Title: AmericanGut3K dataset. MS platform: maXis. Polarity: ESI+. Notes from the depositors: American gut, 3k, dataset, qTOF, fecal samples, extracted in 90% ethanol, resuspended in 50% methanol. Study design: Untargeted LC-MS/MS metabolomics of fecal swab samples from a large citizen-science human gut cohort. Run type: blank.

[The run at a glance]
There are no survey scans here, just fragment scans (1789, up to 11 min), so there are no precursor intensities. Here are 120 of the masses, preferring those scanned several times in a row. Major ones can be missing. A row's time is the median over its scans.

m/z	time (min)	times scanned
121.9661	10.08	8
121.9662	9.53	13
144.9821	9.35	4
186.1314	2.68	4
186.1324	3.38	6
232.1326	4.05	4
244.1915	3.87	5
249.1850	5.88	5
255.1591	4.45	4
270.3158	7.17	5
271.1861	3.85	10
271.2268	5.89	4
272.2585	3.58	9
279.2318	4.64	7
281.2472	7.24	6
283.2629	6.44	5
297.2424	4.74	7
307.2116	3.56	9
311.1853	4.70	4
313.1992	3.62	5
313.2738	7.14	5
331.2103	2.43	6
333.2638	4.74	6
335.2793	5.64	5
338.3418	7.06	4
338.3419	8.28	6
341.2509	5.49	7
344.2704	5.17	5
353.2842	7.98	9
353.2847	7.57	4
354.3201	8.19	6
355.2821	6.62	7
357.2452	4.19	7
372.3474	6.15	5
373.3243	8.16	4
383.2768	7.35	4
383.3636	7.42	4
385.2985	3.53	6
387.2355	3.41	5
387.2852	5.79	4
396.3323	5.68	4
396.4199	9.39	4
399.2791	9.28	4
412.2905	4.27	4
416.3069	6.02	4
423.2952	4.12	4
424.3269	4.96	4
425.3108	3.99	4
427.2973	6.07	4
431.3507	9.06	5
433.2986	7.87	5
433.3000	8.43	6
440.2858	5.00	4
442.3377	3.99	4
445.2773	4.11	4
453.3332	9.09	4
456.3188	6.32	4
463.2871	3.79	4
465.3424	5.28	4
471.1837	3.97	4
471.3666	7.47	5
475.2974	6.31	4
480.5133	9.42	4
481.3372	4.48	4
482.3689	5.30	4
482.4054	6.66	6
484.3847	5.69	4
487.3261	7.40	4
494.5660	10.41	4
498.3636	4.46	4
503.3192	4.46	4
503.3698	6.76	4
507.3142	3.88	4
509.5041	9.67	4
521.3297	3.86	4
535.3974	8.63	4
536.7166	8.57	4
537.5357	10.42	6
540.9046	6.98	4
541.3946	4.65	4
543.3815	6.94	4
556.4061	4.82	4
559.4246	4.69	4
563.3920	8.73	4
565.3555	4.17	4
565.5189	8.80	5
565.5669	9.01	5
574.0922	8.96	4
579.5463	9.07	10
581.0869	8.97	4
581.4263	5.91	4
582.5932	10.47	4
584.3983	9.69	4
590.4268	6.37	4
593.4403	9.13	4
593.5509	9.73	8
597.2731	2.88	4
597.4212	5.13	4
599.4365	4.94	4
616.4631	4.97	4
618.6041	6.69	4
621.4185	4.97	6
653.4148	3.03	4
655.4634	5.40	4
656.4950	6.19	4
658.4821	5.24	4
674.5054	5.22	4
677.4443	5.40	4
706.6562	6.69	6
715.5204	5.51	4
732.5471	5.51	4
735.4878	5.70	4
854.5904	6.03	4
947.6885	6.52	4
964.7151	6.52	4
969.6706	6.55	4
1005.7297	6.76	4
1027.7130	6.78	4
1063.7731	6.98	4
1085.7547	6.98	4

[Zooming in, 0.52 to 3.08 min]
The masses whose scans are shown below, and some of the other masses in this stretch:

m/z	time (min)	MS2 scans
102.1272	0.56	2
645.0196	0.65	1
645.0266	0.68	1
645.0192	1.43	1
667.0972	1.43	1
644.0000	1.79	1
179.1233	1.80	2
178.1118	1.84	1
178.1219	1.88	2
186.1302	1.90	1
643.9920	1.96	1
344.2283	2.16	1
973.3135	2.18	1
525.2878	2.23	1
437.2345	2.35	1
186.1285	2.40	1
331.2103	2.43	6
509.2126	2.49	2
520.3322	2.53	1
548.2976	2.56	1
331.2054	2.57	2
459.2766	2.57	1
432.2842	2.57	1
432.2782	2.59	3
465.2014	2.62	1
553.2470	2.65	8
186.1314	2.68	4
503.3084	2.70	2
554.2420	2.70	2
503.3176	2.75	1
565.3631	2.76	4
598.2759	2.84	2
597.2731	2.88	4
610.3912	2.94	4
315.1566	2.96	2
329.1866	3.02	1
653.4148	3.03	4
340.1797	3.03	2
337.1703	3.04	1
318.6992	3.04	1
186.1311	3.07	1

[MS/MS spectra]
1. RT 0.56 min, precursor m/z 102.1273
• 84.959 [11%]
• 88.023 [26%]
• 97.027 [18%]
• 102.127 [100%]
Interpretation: Best ion formula, uncertain: C6H16N+.

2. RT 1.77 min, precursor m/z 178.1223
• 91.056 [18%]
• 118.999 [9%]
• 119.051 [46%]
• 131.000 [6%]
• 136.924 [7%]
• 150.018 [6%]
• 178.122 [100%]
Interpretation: Best ion formula, uncertain: C11H16NO+.

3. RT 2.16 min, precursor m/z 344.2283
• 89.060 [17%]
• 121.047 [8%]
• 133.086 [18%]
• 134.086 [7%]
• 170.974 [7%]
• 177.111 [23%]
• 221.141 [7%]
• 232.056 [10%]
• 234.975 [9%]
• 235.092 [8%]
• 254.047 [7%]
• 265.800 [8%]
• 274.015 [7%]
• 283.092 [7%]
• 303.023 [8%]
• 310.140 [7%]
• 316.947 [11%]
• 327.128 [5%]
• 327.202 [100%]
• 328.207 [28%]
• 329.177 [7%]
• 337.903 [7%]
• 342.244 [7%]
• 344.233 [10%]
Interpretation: [M+NH4]+ of C14H30O8, probably heptaethylene glycol, OCCOCCOCCOCCOCCOCCOCCO. This scan alone may not settle the call.
Structure candidates for C14H30O8 [M+NH4]+, most likely first:
  heptaethylene glycol, OCCOCCOCCOCCOCCOCCOCCO 87%
  none of these 13%
Assigned peaks:
  m/z 89.060 C4H9O2+ (*CCOCCO)
  m/z 133.086 C6H13O3+ (*CCOCCOCCO)
  m/z 177.111 C8H17O4+ (*CCOCCOCCOCCO)
  m/z 327.202 C14H31O8+ loss of NH3

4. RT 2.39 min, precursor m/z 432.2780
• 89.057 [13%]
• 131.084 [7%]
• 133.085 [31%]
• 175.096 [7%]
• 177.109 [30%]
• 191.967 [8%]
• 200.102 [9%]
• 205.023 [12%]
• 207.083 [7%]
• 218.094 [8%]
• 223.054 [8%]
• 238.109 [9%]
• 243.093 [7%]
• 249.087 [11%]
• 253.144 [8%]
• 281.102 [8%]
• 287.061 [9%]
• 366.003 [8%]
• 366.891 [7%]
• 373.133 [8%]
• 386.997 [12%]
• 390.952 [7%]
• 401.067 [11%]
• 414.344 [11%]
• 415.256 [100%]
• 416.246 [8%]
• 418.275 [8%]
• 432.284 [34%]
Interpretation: Best ion formula, uncertain: C18H42NO10+. The call may need more than this one scan.

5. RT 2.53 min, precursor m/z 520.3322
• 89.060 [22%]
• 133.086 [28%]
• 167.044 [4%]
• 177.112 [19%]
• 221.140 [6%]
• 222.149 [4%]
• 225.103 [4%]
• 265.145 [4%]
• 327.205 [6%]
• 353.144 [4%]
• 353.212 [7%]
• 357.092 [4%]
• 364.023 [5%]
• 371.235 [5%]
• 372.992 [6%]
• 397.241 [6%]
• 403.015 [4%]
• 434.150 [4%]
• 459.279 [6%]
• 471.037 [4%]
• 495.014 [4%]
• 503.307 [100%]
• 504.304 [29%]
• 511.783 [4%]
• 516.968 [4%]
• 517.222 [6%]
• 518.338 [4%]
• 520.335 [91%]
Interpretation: Tentatively undecaethylene glycol, OCCOCCOCCOCCOCCOCCOCCOCCOCCOCCOCCO (C22H46O12, [M+NH4]+). The call may need more than this one scan.
Structure candidates for C22H46O12 [M+NH4]+, most likely first:
  undecaethylene glycol, OCCOCCOCCOCCOCCOCCOCCOCCOCCOCCOCCO 50%
  none of these 50%
Assigned peaks:
  m/z 89.060 C4H9O2+
  m/z 133.086 C6H13O3+
  m/z 177.112 C8H17O4+
  m/z 222.149 C13H20NO2+
  m/z 265.145 C15H21O4+
  m/z 459.279 C20H43O11+ loss of C2H7NO
  m/z 503.307 C22H47O12+ loss of NH3
  m/z 520.335 C22H50NO12+ precursor

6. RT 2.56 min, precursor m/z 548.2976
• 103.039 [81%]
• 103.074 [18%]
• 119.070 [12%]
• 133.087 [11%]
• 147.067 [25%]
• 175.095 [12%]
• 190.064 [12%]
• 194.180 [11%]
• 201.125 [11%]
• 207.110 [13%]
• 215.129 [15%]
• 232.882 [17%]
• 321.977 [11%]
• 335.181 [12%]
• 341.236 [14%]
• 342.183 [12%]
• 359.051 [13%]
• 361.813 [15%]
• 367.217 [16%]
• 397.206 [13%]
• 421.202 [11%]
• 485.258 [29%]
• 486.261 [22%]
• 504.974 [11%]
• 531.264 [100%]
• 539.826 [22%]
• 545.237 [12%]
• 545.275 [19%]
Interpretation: Fragments with one fitting formula: 119.070 C5H11O3+, 103.039 C4H7O3+.

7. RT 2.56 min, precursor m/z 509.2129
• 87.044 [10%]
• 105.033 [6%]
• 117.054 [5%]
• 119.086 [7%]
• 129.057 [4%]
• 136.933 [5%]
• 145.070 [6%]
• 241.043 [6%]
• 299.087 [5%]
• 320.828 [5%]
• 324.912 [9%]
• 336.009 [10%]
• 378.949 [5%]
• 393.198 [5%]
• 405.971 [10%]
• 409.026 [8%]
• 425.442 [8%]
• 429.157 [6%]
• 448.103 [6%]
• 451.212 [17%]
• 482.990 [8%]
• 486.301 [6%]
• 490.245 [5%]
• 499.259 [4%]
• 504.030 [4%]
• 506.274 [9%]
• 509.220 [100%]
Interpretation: Fragments with one fitting formula: 119.086 C9H11+, 117.054 C5H9O3+, 87.044 C4H7O2+.

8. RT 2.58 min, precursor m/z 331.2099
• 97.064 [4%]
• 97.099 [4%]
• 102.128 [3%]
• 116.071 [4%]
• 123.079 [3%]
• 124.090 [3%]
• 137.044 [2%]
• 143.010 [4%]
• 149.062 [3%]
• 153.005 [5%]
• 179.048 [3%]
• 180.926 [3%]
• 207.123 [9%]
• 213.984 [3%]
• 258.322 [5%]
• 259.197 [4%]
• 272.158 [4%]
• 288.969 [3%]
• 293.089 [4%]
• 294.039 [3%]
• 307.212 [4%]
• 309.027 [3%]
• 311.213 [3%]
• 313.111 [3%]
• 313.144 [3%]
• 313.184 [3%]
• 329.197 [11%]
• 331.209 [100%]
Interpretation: Fragments with one fitting formula: 116.071 C5H10NO2+, 102.128 C6H16N+.

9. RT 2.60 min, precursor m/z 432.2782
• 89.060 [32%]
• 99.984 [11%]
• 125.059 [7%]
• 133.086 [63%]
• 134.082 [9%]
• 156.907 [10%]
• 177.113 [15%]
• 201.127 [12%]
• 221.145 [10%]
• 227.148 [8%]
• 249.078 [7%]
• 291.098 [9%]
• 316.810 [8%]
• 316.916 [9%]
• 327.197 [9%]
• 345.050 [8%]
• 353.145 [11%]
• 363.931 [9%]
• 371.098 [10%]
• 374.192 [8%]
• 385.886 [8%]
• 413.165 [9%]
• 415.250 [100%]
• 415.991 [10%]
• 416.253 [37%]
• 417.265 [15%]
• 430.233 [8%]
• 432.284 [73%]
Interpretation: Precursor loses NH3 to 415.250. Fragments with one fitting formula: 134.082 C5H12NO3+, 133.086 C6H13O3+, 89.060 C4H9O2+. Often a marker: 133.086 (polyethylene glycol unit), 89.060 (polyethylene glycol unit); isomers are possible.

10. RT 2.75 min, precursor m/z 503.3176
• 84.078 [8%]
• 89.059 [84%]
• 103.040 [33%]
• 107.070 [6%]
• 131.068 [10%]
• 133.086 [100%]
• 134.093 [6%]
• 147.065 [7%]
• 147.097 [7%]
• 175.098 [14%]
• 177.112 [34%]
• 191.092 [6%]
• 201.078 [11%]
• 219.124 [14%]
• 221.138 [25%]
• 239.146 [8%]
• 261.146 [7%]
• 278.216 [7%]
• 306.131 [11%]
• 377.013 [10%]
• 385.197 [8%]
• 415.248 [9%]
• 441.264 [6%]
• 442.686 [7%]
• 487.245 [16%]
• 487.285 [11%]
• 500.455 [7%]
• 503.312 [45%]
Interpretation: Fragments with one fitting formula: 107.070 C4H11O3+, 103.040 C4H7O3+, 89.059 C4H9O2+. Often a marker: 89.059 (polyethylene glycol unit); isomers are possible.

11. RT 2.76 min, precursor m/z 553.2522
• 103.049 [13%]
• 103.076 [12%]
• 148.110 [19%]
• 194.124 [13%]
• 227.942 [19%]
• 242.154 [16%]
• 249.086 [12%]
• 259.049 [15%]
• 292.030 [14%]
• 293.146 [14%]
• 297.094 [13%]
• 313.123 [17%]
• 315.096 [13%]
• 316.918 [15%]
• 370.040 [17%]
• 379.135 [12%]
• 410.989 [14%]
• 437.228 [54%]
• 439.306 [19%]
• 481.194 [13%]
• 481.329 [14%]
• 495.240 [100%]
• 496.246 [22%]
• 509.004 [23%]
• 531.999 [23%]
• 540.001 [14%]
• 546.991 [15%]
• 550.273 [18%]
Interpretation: Fragments with one fitting formula: 103.076 C5H11O2+.

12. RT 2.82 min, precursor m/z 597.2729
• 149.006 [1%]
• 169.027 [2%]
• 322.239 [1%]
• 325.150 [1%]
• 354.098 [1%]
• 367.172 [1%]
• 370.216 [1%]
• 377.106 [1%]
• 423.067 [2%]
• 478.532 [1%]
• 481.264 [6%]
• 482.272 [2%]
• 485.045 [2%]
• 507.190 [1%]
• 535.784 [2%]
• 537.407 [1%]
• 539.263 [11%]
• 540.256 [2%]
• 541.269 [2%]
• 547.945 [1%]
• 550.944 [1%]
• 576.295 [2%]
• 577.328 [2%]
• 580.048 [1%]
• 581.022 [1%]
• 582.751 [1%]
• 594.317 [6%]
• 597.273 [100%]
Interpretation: The ion is C26H45O15+. This scan alone may not settle the call.

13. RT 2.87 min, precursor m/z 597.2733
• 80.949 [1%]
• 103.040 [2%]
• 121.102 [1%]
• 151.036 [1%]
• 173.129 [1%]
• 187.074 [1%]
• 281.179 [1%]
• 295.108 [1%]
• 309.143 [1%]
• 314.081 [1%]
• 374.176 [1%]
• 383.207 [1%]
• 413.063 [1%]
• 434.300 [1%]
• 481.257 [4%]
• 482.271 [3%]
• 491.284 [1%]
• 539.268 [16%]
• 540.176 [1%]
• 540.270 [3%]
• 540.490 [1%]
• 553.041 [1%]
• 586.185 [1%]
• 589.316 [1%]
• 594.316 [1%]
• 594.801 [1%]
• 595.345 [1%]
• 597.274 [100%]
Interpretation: Ion C26H45O15+, likely [M+H]+ of C26H44O15; structure open. This scan alone may not settle the call.
Assigned peaks:
  m/z 187.074 C12H11O2+
  m/z 383.207 C20H31O7+
  m/z 491.284 C24H43O10+
  m/z 539.268 C24H43O13+ loss of C2H2O2
  m/z 597.274 C26H45O15+ precursor

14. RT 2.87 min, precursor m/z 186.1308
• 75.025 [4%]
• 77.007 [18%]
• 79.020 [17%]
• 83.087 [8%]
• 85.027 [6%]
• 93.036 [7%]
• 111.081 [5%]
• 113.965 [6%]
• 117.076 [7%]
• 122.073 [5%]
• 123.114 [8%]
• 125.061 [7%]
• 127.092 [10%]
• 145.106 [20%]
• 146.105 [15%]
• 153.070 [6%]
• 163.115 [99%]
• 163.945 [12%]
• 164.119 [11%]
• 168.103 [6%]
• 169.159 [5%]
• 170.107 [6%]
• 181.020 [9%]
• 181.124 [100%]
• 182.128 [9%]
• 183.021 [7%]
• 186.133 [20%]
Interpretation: No confident match or formula.

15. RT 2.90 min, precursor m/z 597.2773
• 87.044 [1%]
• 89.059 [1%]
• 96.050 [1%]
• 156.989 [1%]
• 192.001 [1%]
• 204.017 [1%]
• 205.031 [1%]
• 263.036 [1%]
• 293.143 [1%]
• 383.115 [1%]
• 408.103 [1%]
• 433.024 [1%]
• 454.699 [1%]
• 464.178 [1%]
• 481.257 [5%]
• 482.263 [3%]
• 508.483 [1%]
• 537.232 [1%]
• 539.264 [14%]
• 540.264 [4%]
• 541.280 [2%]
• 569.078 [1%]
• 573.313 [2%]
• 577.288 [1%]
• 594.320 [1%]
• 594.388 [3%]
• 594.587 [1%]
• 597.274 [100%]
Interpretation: Fragments with one fitting formula: 89.059 C4H9O2+, 87.044 C4H7O2+.

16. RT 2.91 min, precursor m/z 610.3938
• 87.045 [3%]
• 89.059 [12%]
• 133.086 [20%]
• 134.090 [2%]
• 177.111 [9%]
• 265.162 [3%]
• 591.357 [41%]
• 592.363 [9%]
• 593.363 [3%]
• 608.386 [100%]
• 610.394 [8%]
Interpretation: Fragments with one fitting formula: 133.086 C6H13O3+, 89.059 C4H9O2+. Often a marker: 133.086 (polyethylene glycol unit); isomers are possible.

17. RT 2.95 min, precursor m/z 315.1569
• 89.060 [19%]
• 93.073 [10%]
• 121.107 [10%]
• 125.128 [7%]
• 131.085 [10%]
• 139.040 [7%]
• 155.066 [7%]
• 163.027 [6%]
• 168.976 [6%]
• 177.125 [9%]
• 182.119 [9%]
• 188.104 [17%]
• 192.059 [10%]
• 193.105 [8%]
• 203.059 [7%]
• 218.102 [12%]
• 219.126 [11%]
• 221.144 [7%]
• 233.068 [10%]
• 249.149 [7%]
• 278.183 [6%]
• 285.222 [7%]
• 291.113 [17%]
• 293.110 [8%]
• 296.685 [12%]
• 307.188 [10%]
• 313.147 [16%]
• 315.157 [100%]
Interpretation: Best ion formula, uncertain: C19H23O4+. This scan alone may not settle the call.

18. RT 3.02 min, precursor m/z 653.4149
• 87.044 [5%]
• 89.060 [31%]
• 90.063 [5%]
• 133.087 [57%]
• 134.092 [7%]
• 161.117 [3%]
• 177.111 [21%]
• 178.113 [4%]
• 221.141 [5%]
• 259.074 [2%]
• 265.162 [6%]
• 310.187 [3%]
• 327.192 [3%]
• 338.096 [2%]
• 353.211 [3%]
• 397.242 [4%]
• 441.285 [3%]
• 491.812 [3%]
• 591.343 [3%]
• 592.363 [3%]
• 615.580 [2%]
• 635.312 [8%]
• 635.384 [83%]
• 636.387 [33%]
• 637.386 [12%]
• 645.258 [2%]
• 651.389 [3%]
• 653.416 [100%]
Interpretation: Fragments with one fitting formula: 89.060 C4H9O2+, 87.044 C4H7O2+. Often a marker: 89.060 (polyethylene glycol unit); isomers are possible.

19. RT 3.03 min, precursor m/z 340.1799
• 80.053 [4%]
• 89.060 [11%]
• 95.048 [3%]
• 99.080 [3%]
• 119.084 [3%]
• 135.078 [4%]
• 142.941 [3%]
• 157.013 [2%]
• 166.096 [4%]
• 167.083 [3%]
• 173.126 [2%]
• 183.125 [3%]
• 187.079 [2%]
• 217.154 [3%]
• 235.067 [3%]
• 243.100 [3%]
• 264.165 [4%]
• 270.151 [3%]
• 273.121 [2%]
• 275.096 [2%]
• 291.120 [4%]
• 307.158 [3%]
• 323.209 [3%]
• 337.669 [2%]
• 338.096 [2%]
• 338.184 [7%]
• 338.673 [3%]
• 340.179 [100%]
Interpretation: Fragments with one fitting formula: 166.096 C8H12N3O+, 89.060 C4H9O2+. Often a marker: 89.060 (polyethylene glycol unit); isomers are possible.

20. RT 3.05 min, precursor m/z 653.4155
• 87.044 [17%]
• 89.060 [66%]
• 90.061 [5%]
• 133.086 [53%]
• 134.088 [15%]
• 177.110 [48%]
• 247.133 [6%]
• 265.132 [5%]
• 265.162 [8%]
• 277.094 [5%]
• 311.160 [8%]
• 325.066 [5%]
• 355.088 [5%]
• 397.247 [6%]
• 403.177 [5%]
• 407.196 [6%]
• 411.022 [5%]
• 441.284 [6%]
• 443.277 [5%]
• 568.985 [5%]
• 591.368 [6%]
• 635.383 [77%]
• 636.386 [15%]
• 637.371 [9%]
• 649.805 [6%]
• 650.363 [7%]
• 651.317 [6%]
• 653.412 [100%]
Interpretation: Fragments with one fitting formula: 89.060 C4H9O2+, 87.044 C4H7O2+. Often a marker: 89.060 (polyethylene glycol unit); isomers are possible.

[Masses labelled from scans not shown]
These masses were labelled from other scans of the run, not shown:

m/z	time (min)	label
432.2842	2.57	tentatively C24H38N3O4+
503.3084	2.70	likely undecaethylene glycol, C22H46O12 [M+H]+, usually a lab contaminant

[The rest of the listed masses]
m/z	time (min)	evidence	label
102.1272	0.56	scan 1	tentatively C6H16N+
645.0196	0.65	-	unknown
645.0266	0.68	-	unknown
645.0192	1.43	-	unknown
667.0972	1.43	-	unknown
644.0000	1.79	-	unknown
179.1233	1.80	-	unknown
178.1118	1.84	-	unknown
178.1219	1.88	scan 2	tentatively C11H16NO+
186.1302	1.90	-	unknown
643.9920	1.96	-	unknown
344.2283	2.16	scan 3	likely heptaethylene glycol, C14H30O8 [M+NH4]+, usually a lab contaminant
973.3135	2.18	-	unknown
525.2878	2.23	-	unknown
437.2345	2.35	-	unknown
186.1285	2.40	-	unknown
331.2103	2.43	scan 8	unknown
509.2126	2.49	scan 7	unknown
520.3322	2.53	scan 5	tentatively undecaethylene glycol, C22H46O12 [M+NH4]+, usually a lab contaminant
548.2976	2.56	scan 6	unknown
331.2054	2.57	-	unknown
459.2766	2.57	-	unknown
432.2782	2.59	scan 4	tentatively C18H42NO10+
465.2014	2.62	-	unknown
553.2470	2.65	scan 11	unknown
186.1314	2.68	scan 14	unknown
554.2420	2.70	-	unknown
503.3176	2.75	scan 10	unknown
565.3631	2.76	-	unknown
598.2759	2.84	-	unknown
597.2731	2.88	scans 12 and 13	probably C26H44O15 [M+H]+
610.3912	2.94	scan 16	unknown
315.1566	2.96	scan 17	tentatively C19H23O4+
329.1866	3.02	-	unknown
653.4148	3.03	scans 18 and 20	unknown
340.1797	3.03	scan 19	unknown
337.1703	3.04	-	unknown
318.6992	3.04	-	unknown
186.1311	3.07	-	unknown